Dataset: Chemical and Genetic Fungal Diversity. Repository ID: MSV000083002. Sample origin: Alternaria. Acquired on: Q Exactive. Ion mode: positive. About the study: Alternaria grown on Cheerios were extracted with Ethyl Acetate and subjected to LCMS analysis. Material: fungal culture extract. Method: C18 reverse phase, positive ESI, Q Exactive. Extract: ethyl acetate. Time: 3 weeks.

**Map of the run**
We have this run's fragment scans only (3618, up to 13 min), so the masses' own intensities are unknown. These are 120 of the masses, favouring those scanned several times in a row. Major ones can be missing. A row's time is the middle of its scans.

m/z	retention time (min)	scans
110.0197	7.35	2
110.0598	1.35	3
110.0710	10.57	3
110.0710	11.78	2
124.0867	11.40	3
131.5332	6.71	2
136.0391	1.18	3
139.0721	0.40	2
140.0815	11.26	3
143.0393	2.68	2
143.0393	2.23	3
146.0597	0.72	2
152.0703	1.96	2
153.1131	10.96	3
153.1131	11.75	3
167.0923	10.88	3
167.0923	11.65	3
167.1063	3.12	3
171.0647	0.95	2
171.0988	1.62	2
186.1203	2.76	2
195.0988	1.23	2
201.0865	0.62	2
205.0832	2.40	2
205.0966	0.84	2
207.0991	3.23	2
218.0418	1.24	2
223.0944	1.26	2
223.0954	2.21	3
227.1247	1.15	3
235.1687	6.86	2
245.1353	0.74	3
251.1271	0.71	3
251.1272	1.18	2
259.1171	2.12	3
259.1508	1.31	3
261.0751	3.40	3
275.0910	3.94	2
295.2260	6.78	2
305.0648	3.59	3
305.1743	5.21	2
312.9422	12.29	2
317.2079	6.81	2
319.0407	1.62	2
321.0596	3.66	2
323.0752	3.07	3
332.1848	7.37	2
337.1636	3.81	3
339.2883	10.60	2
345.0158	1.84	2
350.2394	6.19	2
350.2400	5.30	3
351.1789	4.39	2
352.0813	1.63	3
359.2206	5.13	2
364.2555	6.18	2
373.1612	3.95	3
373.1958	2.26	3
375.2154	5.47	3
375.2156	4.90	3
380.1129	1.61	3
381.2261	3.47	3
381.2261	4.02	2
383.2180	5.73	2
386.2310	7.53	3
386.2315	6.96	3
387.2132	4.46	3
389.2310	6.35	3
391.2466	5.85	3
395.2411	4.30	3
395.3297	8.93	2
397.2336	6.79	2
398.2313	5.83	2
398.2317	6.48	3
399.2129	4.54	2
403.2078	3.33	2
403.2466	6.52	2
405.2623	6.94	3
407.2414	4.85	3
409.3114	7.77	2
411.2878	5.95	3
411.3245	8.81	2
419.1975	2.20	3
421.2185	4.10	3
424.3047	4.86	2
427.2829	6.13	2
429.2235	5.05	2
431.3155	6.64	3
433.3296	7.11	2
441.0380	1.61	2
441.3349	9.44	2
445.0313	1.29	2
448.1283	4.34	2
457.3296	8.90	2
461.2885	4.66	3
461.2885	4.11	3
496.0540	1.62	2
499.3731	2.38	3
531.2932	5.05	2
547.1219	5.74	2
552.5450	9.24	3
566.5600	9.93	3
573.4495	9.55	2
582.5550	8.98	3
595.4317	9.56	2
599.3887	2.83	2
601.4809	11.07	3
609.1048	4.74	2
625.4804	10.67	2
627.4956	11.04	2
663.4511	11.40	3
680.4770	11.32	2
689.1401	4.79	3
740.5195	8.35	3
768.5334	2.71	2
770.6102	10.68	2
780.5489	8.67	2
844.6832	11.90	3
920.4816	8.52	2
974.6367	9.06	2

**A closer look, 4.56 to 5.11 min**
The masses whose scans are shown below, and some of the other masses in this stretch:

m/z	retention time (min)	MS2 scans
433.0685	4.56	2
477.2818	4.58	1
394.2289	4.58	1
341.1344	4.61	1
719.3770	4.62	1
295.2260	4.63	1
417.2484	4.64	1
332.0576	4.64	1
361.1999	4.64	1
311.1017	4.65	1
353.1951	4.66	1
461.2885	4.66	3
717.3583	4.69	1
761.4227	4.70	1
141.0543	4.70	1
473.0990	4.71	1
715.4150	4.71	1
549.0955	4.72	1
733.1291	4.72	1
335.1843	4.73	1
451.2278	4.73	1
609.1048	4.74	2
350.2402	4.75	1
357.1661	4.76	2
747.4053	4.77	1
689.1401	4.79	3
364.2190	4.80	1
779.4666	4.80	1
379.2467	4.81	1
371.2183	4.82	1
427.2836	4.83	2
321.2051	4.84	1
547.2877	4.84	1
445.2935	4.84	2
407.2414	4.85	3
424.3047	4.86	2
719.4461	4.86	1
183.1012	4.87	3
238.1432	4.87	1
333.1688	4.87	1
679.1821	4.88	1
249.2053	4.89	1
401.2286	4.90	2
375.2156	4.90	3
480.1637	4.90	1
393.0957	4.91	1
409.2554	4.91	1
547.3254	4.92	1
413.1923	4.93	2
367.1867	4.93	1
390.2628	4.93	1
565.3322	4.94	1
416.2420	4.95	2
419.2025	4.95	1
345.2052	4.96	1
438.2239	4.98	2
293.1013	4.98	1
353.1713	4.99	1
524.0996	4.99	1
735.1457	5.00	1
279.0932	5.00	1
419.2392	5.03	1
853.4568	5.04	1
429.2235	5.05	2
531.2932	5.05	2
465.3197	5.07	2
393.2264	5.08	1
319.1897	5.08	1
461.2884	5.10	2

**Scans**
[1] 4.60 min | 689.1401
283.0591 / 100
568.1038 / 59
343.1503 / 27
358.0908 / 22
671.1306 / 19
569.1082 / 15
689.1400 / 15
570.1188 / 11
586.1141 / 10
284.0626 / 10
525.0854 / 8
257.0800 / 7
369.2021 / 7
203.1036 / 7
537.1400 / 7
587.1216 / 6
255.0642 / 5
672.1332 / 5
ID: Ion formula probably C34H29N2O12S+. Confidence 0.56.
Fragment ions:
  689.1400: C34H29N2O12S+ (precursor)
  671.1306: C34H27N2O11S+ (loss of H2O)
  586.1141: C31H24NO9S+
  570.1188: C31H24NO8S+
  568.1038: C31H22NO8S+
  525.0854: C26H21O10S+
  358.0908: C18H16NO7+

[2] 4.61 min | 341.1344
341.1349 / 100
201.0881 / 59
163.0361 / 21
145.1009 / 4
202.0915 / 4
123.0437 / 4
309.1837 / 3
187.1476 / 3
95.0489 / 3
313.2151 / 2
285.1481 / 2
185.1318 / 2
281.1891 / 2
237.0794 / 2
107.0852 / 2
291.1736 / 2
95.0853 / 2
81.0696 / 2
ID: Ion C18H22NaO5+, likely [M+Na]+ of C18H22O5; structure open. Another ion of the same compound would help confirm this. Confidence 0.71.
Fragment ions:
  341.1349: C18H22NaO5+ (precursor)
  201.0881: C11H14NaO2+
  187.1476: C14H19+
  163.0361: C7H8NaO3+
  145.1009: C11H13+
  123.0437: C7H7O2+
  95.0489: C6H7O+

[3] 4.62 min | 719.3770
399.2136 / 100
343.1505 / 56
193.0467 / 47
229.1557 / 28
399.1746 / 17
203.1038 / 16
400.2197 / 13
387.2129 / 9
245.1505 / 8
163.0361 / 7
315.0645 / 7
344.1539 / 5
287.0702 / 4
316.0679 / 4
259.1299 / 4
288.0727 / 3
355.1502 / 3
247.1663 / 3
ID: Ion formula probably C40H56NaO10+. Confidence 0.51.
Fragment ions:
  399.2136: C22H32NaO5+
  387.2129: C21H32NaO5+
  343.1505: C18H24NaO5+
  315.0645: C20H11O4+
  287.0702: C19H11O3+
  245.1505: C14H22NaO2+
  229.1557: C14H22NaO+
  203.1038: C11H16NaO2+
  193.0467: C8H10NaO4+
  163.0361: C7H8NaO3+

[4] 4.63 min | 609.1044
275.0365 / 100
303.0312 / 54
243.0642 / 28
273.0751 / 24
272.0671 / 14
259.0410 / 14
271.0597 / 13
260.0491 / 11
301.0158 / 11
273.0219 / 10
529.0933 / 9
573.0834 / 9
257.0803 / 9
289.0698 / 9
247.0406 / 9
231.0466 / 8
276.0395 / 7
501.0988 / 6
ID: Ion formula probably C30H25O12S+. This scan alone may not settle the call. Confidence 0.84.
Fragment ions:
  573.0834: C30H21O10S+ (loss of 2 H2O)
  529.0933: C29H21O8S+ (loss of CH4O4)
  501.0988: C28H21O7S+
  303.0312: C15H11O5S+
  301.0158: C15H9O5S+
  289.0698: C15H13O6+
  275.0365: C14H11O4S+
  273.0751: C15H13O5+
  273.0219: C14H9O4S+
  272.0671: C15H12O5+•
  271.0597: C15H11O5+
  260.0491: C14H12O3S+•
  259.0410: C14H11O3S+
  257.0803: C15H13O4+
  243.0642: C14H11O4+
  231.0466: C13H11O2S+

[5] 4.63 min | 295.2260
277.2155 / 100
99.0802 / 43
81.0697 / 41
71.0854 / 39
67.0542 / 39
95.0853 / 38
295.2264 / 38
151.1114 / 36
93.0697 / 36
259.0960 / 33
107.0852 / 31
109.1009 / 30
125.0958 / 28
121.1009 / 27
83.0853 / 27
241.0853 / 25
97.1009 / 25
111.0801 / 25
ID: Tentatively the lipid FA 18:3;O (C18H30O3, [M+H]+). Confidence 0.53.
Fragment ions:
  295.2264: C18H31O3+ (precursor)
  277.2155: C18H29O2+ (loss of H2O)
  151.1114: C10H15O+
  125.0958: C8H13O+
  111.0801: C7H11O+
  109.1009: C8H13+
  107.0852: C8H11+
  99.0802: C6H11O+
  97.1009: C7H13+
  95.0853: C7H11+
  93.0697: C7H9+
  83.0853: C6H11+
  81.0697: C6H9+
  71.0854: C5H11+
  67.0542: C5H7+

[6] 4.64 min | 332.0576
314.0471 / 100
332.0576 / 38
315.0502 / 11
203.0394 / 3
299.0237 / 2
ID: Ion formula probably C16H14NO5S+. Confidence 0.51.
Ranked candidates for C16H13NO5S [M+H]+:
  Altenusinoide B, COc1cc(O)c(C(=O)O)c(-c2cc(O)c3ncsc3c2C)c1, p=17%
  Altenusinoide A, COc1cc(O)c(C(=O)O)c(-c2c(C)cc(O)c3ncsc23)c1, p=10%
  none of these, p=73%
Fragment ions:
  332.0576: C16H14NO5S+ (precursor)
  314.0471: C16H12NO4S+ (loss of H2O)

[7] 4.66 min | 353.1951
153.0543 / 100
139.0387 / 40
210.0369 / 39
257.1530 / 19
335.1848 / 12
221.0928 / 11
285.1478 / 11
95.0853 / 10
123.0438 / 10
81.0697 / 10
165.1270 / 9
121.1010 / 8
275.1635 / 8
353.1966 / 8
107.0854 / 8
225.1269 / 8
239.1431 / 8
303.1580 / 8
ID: Ion C19H29O6+, likely [M+H]+ of C19H28O6; structure open. Confidence 0.84.
Fragment ions:
  353.1966: C19H29O6+ (precursor)
  335.1848: C19H27O5+ (loss of H2O)
  303.1580: C18H23O4+
  285.1478: C18H21O3+
  275.1635: C17H23O3+ (loss of C2H6O3)
  257.1530: C17H21O2+
  239.1431: C17H19O+
  225.1269: C16H17O+
  165.1270: C11H17O+
  153.0543: C8H9O3+
  139.0387: C7H7O3+
  123.0438: C7H7O2+
  107.0854: C8H11+
  95.0853: C7H11+
  81.0697: C6H9+

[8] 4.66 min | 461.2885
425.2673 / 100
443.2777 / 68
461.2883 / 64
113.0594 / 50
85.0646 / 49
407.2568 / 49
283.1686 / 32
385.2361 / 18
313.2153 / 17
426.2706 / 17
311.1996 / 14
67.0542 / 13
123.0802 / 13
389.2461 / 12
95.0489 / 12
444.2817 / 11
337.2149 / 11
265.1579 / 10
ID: The ion is C27H41O6+. Confidence 1.00.
Fragment ions:
  461.2883: C27H41O6+ (precursor)
  443.2777: C27H39O5+ (loss of H2O)
  425.2673: C27H37O4+ (loss of 2 H2O)
  407.2568: C27H35O3+ (loss of 3 H2O)
  389.2461: C27H33O2+
  385.2361: C24H33O4+ (loss of C3H8O2)
  313.2153: C21H29O2+
  311.1996: C21H27O2+
  283.1686: C19H23O2+
  123.0802: C8H11O+
  113.0594: C6H9O2+
  95.0489: C6H7O+
  85.0646: C5H9O+
  67.0542: C5H7+

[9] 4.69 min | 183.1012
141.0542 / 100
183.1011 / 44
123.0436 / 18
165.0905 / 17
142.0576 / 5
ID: Ion C10H15O3+, likely [M+H]+ of C10H14O3; structure open. Confidence 0.97.
Ranked candidates for C10H14O3 [M+H]+:
  CC1CCC2=C(CC(O)CC2=O)O1 (in silico), p=6%
  CC1CCC2=C(O1)C(O)CCC2=O (in silico), p=6%
  CC(C)C1CC2=C(OCCO2)C1=O, p=3%
  Phomopone A, CC1CCC2=C(CCC(O)C2=O)O1, p=3%
  CC1CC(O)C2=C(CCCC2=O)O1 (in silico), p=3%
  none of these, p=79%
Fragment ions:
  183.1011: C10H15O3+ (precursor)
  165.0905: C10H13O2+ (loss of H2O)
  141.0542: C7H9O3+ (loss of C3H6)
  123.0436: C7H7O2+ (loss of C3H8O)

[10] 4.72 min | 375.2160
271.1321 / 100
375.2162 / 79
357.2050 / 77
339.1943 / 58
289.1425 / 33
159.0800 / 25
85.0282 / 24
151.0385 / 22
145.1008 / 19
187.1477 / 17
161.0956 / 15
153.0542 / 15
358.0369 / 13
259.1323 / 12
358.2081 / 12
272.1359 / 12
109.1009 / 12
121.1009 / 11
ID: The ion is C22H31O5+. Confidence 1.00.
Fragment ions:
  375.2162: C22H31O5+ (precursor)
  357.2050: C22H29O4+ (loss of H2O)
  339.1943: C22H27O3+ (loss of 2 H2O)
  289.1425: C17H21O4+ (loss of C5H10O)
  271.1321: C17H19O3+
  259.1323: C16H19O3+
  187.1477: C14H19+
  161.0956: C11H13O+
  159.0800: C11H11O+
  153.0542: C8H9O3+
  151.0385: C8H7O3+
  145.1008: C11H13+
  109.1009: C8H13+
  85.0282: C4H5O2+

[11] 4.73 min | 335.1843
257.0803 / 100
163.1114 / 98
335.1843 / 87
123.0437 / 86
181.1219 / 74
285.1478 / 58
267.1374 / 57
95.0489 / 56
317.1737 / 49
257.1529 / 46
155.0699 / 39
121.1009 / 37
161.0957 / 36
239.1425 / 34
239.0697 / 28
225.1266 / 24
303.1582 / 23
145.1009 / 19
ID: Appears at about the same time as scan 7, and the two masses fit one molecule, C19H28O6, as [M+H]+ there and [M+H-H2O]+ here. The ion is then C19H27O5+.
Ranked candidates for C19H26O5 [M+H]+:
  Methyl nortricycloalternarate, COC(=O)CCC(C)C1=CCC2(C)OC3=C(CC12)C(=O)CCC3O, p=6%
  COC1CCC(=O)C2=C1OC1(C)CC=C(C(C)CCC(=O)O)C1C2 (in silico), p=4%
  none of these, p=90%
Fragment ions:
  335.1843: C19H27O5+ (precursor)
  317.1737: C19H25O4+ (loss of H2O)
  303.1582: C18H23O4+ (loss of CH4O)
  285.1478: C18H21O3+
  267.1374: C18H19O2+
  257.1529: C17H21O2+ (loss of C2H6O3)
  239.1425: C17H19O+
  225.1266: C16H17O+
  181.1219: C11H17O2+
  163.1114: C11H15O+
  161.0957: C11H13O+
  155.0699: C8H11O3+
  145.1009: C11H13+
  123.0437: C7H7O2+
  95.0489: C6H7O+

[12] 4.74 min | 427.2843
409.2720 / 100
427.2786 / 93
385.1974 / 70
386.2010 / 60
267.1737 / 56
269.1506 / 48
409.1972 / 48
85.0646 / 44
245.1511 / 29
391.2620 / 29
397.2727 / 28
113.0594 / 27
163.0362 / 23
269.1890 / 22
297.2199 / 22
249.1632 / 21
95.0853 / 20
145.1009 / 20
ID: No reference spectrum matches. No confident formula. Small ions: 145.1009 C11H13+, 113.0594 C6H9O2+, 95.0853 C7H11+, 85.0646 C5H9O+.

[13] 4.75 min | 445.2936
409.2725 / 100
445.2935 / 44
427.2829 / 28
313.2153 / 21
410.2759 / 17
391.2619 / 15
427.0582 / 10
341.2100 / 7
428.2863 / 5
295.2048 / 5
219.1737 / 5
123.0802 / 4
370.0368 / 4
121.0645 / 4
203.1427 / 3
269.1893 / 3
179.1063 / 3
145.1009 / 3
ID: The ion is C27H41O5+. Confidence 1.00.
Fragment ions:
  445.2935: C27H41O5+ (precursor)
  427.2829: C27H39O4+ (loss of H2O)
  409.2725: C27H37O3+ (loss of 2 H2O)
  391.2619: C27H35O2+ (loss of 3 H2O)
  341.2100: C22H29O3+
  313.2153: C21H29O2+
  295.2048: C21H27O+
  219.1737: C15H23O+
  123.0802: C8H11O+

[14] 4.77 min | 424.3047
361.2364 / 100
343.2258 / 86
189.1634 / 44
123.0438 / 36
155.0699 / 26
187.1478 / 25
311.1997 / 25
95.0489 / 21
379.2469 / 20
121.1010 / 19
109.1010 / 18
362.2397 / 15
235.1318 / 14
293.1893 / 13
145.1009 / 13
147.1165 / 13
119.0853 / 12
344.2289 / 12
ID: Ion C24H42NO5+, likely [M+NH4]+ of C24H38O5; structure open. Confidence 0.98. Likely class: Prenol lipids.
Fragment ions:
  379.2469: C22H35O5+ (loss of C2H7N)
  361.2364: C22H33O4+
  343.2258: C22H31O3+
  311.1997: C21H27O2+
  293.1893: C21H25O+
  235.1318: C14H19O3+
  189.1634: C14H21+
  187.1478: C14H19+
  155.0699: C8H11O3+
  147.1165: C11H15+
  145.1009: C11H13+
  123.0438: C7H7O2+
  119.0853: C9H11+
  109.1010: C8H13+
  95.0489: C6H7O+

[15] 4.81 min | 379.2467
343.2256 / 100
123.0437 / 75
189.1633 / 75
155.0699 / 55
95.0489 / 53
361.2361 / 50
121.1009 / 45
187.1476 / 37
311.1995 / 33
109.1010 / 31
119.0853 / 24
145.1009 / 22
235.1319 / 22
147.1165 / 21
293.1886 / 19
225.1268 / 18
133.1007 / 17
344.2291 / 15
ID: The ion is C22H35O5+. Confidence 1.00. Likely class: Prenol lipids.
Fragment ions:
  361.2361: C22H33O4+ (loss of H2O)
  343.2256: C22H31O3+ (loss of 2 H2O)
  311.1995: C21H27O2+
  293.1886: C21H25O+
  235.1319: C14H19O3+
  189.1633: C14H21+
  187.1476: C14H19+
  155.0699: C8H11O3+
  147.1165: C11H15+
  145.1009: C11H13+
  133.1007: C10H13+
  123.0437: C7H7O2+
  119.0853: C9H11+
  109.1010: C8H13+
  95.0489: C6H7O+

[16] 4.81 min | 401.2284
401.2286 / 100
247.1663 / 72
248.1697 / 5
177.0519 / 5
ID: Ion C22H34NaO5+, likely [M+Na]+ of C22H34O5; structure open. Confidence 1.00. Likely class: Prenol lipids.
Ranked candidates for C22H34O5 [M+Na]+:
  Tricycloalternarene 7b, COC1CCC2=C(CC3C(C(C)CCC(O)C(C)(C)O)=CCC3(C)O2)C1=O, p=9%
  Tricycloalternarene 7a, COC1CCC(=O)C2=C1OC1(C)CC=C(C(C)CCC(O)C(C)(C)O)C1C2, p=7%
  none of these, p=84%
Fragment ions:
  401.2286: C22H34NaO5+ (precursor)
  247.1663: C14H24NaO2+
  177.0519: C8H10NaO3+

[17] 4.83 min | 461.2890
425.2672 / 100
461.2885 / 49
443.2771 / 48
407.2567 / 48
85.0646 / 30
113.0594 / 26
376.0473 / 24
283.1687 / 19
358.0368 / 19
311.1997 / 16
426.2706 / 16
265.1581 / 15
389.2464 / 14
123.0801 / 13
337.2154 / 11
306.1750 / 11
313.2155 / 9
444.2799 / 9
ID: Ion C27H41O6+, likely [M+H]+ of C27H40O6; structure open. Confidence 0.75.
Fragment ions:
  461.2885: C27H41O6+ (precursor)
  443.2771: C27H39O5+ (loss of H2O)
  425.2672: C27H37O4+ (loss of 2 H2O)
  407.2567: C27H35O3+ (loss of 3 H2O)
  389.2464: C27H33O2+
  313.2155: C21H29O2+
  311.1997: C21H27O2+
  283.1687: C19H23O2+
  123.0801: C8H11O+
  113.0594: C6H9O2+
  85.0646: C5H9O+

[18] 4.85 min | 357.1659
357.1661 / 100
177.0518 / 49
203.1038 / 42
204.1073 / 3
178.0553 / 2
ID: Ion C19H26NaO5+, likely [M+Na]+ of C19H26O5; structure open. Confidence 0.92.
Fragment ions:
  357.1661: C19H26NaO5+ (precursor)
  203.1038: C11H16NaO2+
  177.0518: C8H10NaO3+

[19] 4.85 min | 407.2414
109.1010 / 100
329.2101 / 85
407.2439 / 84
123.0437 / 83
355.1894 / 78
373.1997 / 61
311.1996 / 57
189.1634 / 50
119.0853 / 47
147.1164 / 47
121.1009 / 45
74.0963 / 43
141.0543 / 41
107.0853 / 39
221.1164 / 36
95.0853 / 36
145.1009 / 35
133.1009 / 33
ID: Ion C23H35O6+, likely [M+H]+ of C23H34O6; structure open. Confidence 0.92.
Fragment ions:
  407.2439: C23H35O6+ (precursor)
  373.1997: C22H29O5+
  355.1894: C22H27O4+
  329.2101: C21H29O3+ (loss of C2H6O3)
  311.1996: C21H27O2+
  221.1164: C13H17O3+
  189.1634: C14H21+
  147.1164: C11H15+
  145.1009: C11H13+
  141.0543: C7H9O3+
  133.1009: C10H13+
  123.0437: C7H7O2+
  119.0853: C9H11+
  109.1010: C8H13+
  107.0853: C8H11+
  95.0853: C7H11+

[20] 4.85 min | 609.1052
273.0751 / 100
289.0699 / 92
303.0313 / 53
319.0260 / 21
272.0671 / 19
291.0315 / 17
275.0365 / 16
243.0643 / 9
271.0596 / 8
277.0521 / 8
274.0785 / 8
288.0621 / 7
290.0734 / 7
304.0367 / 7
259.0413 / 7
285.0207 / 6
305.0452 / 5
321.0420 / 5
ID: Ion formula probably C30H25O12S+. Confidence 0.90.
Fragment ions:
  321.0420: C15H13O6S+
  319.0260: C15H11O6S+
  303.0313: C15H11O5S+
  291.0315: C14H11O5S+
  289.0699: C15H13O6+
  285.0207: C15H9O4S+
  277.0521: C14H13O4S+
  275.0365: C14H11O4S+
  273.0751: C15H13O5+
  272.0671: C15H12O5+•
  271.0596: C15H11O5+
  259.0413: C14H11O3S+
  243.0643: C14H11O4+

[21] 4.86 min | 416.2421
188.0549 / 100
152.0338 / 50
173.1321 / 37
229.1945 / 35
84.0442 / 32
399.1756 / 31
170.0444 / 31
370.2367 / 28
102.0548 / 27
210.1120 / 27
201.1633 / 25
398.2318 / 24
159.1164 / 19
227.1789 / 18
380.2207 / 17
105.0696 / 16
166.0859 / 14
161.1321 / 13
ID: Ion C24H34NO5+, likely [M+H]+ of C24H33NO5; structure open. Confidence 0.97.
Fragment ions:
  398.2318: C24H32NO4+ (loss of H2O)
  380.2207: C24H30NO3+ (loss of 2 H2O)
  370.2367: C23H32NO3+ (loss of CH2O2)
  229.1945: C17H25+
  227.1789: C17H23+
  210.1120: C11H16NO3+
  201.1633: C15H21+
  188.0549: C7H10NO5+
  173.1321: C13H17+
  170.0444: C7H8NO4+
  166.0859: C9H12NO2+
  161.1321: C12H17+
  159.1164: C12H15+
  152.0338: C7H6NO3+
  105.0696: C8H9+
  102.0548: C4H8NO2+
  84.0442: C4H6NO+

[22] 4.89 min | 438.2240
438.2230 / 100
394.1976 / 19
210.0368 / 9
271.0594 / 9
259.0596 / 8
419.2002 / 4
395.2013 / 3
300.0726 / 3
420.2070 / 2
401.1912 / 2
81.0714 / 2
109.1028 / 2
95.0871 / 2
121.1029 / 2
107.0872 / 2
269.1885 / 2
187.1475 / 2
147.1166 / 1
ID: Appears at about the same time as scan 21, and together they fit one molecule, C24H33NO5, as [M+H]+ there and [M+Na]+ here. That would make the ion C24H33NNaO5+.
Fragment ions:
  438.2230: C24H33NNaO5+ (precursor)
  394.1976: C22H29NNaO4+ (loss of C2H4O)
  271.0594: C15H11O5+
  269.1885: C19H25O+
  259.0596: C14H11O5+
  210.0368: C7H9NNaO5+
  187.1475: C14H19+
  147.1166: C11H15+

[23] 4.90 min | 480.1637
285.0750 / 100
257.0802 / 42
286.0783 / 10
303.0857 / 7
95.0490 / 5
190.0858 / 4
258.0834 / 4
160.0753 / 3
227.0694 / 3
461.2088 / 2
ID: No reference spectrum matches. Candidate ion formulas, none certain: C18H30N3O10S+ 0.33. Small ions: 95.0490 C6H7O+.

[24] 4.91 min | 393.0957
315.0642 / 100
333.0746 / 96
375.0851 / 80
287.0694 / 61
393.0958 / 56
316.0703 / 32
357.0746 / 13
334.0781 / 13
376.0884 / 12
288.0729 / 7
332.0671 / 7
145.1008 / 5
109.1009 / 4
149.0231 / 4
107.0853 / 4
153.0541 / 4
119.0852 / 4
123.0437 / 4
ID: The ion is C22H17O7+. Confidence 0.98.
Fragment ions:
  393.0958: C22H17O7+ (precursor)
  375.0851: C22H15O6+ (loss of H2O)
  357.0746: C22H13O5+ (loss of 2 H2O)
  333.0746: C20H13O5+ (loss of C2H4O2)
  315.0642: C20H11O4+ (loss of C2H6O3)
  287.0694: C19H11O3+
  153.0541: C8H9O3+
  149.0231: C8H5O3+
  123.0437: C7H7O2+

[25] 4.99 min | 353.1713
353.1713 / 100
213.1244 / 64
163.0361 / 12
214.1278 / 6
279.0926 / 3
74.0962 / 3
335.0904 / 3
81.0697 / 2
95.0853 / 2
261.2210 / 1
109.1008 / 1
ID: Ion C20H26NaO4+, likely [M+Na]+ of C20H26O4; structure open. Confidence 0.95.
Fragment ions:
  353.1713: C20H26NaO4+ (precursor)
  213.1244: C13H18NaO+
  163.0361: C7H8NaO3+

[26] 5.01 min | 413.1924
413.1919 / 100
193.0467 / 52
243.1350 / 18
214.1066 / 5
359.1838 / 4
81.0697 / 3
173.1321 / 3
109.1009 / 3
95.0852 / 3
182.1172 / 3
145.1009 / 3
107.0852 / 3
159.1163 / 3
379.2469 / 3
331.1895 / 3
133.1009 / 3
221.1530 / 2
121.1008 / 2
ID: Ion C22H30NaO6+, likely [M+Na]+ of C22H30O6; structure open. Confidence 0.97.
Fragment ions:
  413.1919: C22H30NaO6+ (precursor)
  359.1838: C21H27O5+ (loss of CH3NaO)
  331.1895: C20H27O4+ (loss of C2H3NaO2)
  243.1350: C14H20NaO2+
  221.1530: C14H21O2+
  193.0467: C8H10NaO4+
  173.1321: C13H17+
  159.1163: C12H15+
  145.1009: C11H13+
  133.1009: C10H13+
  109.1009: C8H13+
  107.0852: C8H11+
  95.0852: C7H11+
  81.0697: C6H9+

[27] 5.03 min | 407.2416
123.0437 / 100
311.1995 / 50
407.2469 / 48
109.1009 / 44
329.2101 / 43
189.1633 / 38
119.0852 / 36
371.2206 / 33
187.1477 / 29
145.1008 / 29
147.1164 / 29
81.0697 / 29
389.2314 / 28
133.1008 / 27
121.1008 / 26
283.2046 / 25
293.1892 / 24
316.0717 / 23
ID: Ion C23H35O6+, likely [M+H]+ of C23H34O6; structure open. Confidence 0.95. Likely class: Prenol lipids.
Fragment ions:
  389.2314: C23H33O5+ (loss of H2O)
  371.2206: C23H31O4+ (loss of 2 H2O)
  329.2101: C21H29O3+ (loss of C2H6O3)
  311.1995: C21H27O2+
  293.1892: C21H25O+
  283.2046: C20H27O+
  189.1633: C14H21+
  187.1477: C14H19+
  147.1164: C11H15+
  145.1008: C11H13+
  133.1008: C10H13+
  123.0437: C7H7O2+
  119.0852: C9H11+
  109.1009: C8H13+
  81.0697: C6H9+

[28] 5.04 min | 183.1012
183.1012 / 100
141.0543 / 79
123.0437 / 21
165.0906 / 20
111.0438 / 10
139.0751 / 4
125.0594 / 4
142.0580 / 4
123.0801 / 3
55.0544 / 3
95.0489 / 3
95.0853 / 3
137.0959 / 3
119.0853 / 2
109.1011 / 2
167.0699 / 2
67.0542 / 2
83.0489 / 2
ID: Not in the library, but it fragments like 2-Methyl-5-(prop-1-en-2-yl)cyclohex-3-enone (C=C(C)C1C=CC(C)C(=O)C1) offset by +31.9898 = +O2. 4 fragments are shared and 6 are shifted. That gives C10H14O3 ([M+H]+). Likely change: two more oxygens. The formula is firmer than the structure.
Fragment ions:
  183.1012: C10H15O3+ (precursor)
  165.0906: C10H13O2+ (loss of H2O)
  141.0543: C7H9O3+ (loss of C3H6)
  139.0751: C8H11O2+ (loss of C2H4O)
  125.0594: C7H9O2+ (loss of C3H6O)
  123.0801: C8H11O+ (loss of C2H4O2)
  123.0437: C7H7O2+ (loss of C3H8O)
  109.1011: C8H13+ (loss of C2H2O3)
  95.0853: C7H11+ (loss of C3H4O3)
  95.0489: C6H7O+ (loss of C4H8O2)

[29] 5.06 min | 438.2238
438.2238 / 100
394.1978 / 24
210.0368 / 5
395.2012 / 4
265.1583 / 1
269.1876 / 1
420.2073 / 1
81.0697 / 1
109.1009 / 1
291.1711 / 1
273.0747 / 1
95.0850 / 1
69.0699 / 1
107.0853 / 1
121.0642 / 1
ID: This mass peaks at the same time as that of scan 21, and together they fit one molecule, C24H33NO5, as [M+H]+ there and [M+Na]+ here. So this ion is probably C24H33NNaO5+.
Fragment ions:
  438.2238: C24H33NNaO5+ (precursor)
  394.1978: C22H29NNaO4+ (loss of C2H4O)
  210.0368: C7H9NNaO5+

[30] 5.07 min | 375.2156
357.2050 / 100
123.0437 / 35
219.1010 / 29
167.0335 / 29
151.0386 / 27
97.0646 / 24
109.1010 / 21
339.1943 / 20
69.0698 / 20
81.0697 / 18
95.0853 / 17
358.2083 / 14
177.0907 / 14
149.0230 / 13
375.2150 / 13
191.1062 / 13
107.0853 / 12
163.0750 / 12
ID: The ion is C22H31O5+. Confidence 1.00.
Fragment ions:
  375.2150: C22H31O5+ (precursor)
  357.2050: C22H29O4+ (loss of H2O)
  339.1943: C22H27O3+ (loss of 2 H2O)
  219.1010: C13H15O3+
  191.1062: C12H15O2+
  177.0907: C11H13O2+
  167.0335: C8H7O4+
  163.0750: C10H11O2+
  151.0386: C8H7O3+
  149.0230: C8H5O3+
  123.0437: C7H7O2+
  109.1010: C8H13+
  107.0853: C8H11+
  97.0646: C6H9O+
  95.0853: C7H11+
  81.0697: C6H9+
  69.0698: C5H9+

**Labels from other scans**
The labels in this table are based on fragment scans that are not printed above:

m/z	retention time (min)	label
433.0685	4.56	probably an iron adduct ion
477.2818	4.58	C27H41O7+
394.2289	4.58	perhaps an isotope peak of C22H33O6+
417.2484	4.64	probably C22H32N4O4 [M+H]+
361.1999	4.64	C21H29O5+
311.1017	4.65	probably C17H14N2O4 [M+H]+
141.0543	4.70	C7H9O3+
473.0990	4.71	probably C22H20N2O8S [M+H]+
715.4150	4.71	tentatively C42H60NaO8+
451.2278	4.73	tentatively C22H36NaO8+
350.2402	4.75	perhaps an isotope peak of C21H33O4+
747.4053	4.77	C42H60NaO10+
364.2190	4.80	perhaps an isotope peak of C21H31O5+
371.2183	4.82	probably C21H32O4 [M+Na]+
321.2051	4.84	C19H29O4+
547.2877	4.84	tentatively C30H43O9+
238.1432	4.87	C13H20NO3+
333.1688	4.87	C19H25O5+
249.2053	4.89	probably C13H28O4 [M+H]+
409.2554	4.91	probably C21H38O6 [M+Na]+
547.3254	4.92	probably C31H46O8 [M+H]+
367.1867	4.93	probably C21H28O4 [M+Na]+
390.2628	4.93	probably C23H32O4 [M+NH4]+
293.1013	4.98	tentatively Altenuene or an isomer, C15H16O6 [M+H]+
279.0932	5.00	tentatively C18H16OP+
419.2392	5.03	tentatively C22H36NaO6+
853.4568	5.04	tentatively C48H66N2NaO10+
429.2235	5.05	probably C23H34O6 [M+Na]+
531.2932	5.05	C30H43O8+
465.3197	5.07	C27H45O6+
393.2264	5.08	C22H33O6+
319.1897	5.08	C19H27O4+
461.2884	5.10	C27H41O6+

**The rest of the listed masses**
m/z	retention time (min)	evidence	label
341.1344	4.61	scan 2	probably C18H22O5 [M+Na]+
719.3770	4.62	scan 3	tentatively C40H56NaO10+
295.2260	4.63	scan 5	tentatively FA 18:3;O, C18H30O3 [M+H]+
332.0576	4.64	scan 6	tentatively C16H14NO5S+
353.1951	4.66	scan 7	probably C19H28O6 [M+H]+
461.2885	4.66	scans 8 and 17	probably C27H40O6 [M+H]+
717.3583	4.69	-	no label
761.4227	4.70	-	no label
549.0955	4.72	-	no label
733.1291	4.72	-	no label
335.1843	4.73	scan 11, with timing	probably [M+H-H2O]+ of the molecule that gives 353.1951 (C19H28O6)
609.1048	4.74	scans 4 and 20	tentatively C30H25O12S+
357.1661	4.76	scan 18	probably C19H26O5 [M+Na]+
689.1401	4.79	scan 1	tentatively C34H29N2O12S+
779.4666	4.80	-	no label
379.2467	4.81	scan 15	C22H35O5+
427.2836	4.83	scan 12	no label
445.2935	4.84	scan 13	C27H41O5+
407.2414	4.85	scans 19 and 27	probably C23H34O6 [M+H]+
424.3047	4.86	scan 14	probably C24H38O5 [M+NH4]+
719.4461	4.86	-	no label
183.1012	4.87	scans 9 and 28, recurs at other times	probably C10H14O3 [M+H]+ (perhaps background, or a peak's tail)
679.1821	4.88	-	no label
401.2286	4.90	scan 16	probably C22H34O5 [M+Na]+
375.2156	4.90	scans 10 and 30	C22H31O5+
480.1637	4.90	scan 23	no label
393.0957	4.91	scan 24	C22H17O7+
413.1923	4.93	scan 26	probably C22H30O6 [M+Na]+
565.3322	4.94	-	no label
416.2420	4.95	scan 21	probably C24H33NO5 [M+H]+
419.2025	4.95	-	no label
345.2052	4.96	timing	probably [M+H]+ of the molecule that gives 367.1867 (C21H28O4)
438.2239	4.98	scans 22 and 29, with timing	probably [M+Na]+ of the molecule that gives 416.2420 (C24H33NO5)
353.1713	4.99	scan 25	probably C20H26O4 [M+Na]+
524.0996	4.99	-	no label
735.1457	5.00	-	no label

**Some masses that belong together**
- At 4.66 min, 2 masses probably come from one molecule, C19H28O6: 353.1951 [M+H]+ and 335.1843 [M+H-H2O]+.
- At 4.93 min, 2 masses probably come from one molecule, C21H28O4: 367.1867 [M+Na]+ and 345.2052 [M+H]+.
- At 4.95 min, 2 masses probably come from one molecule, C24H33NO5: 416.2420 [M+H]+ and 438.2239 [M+Na]+.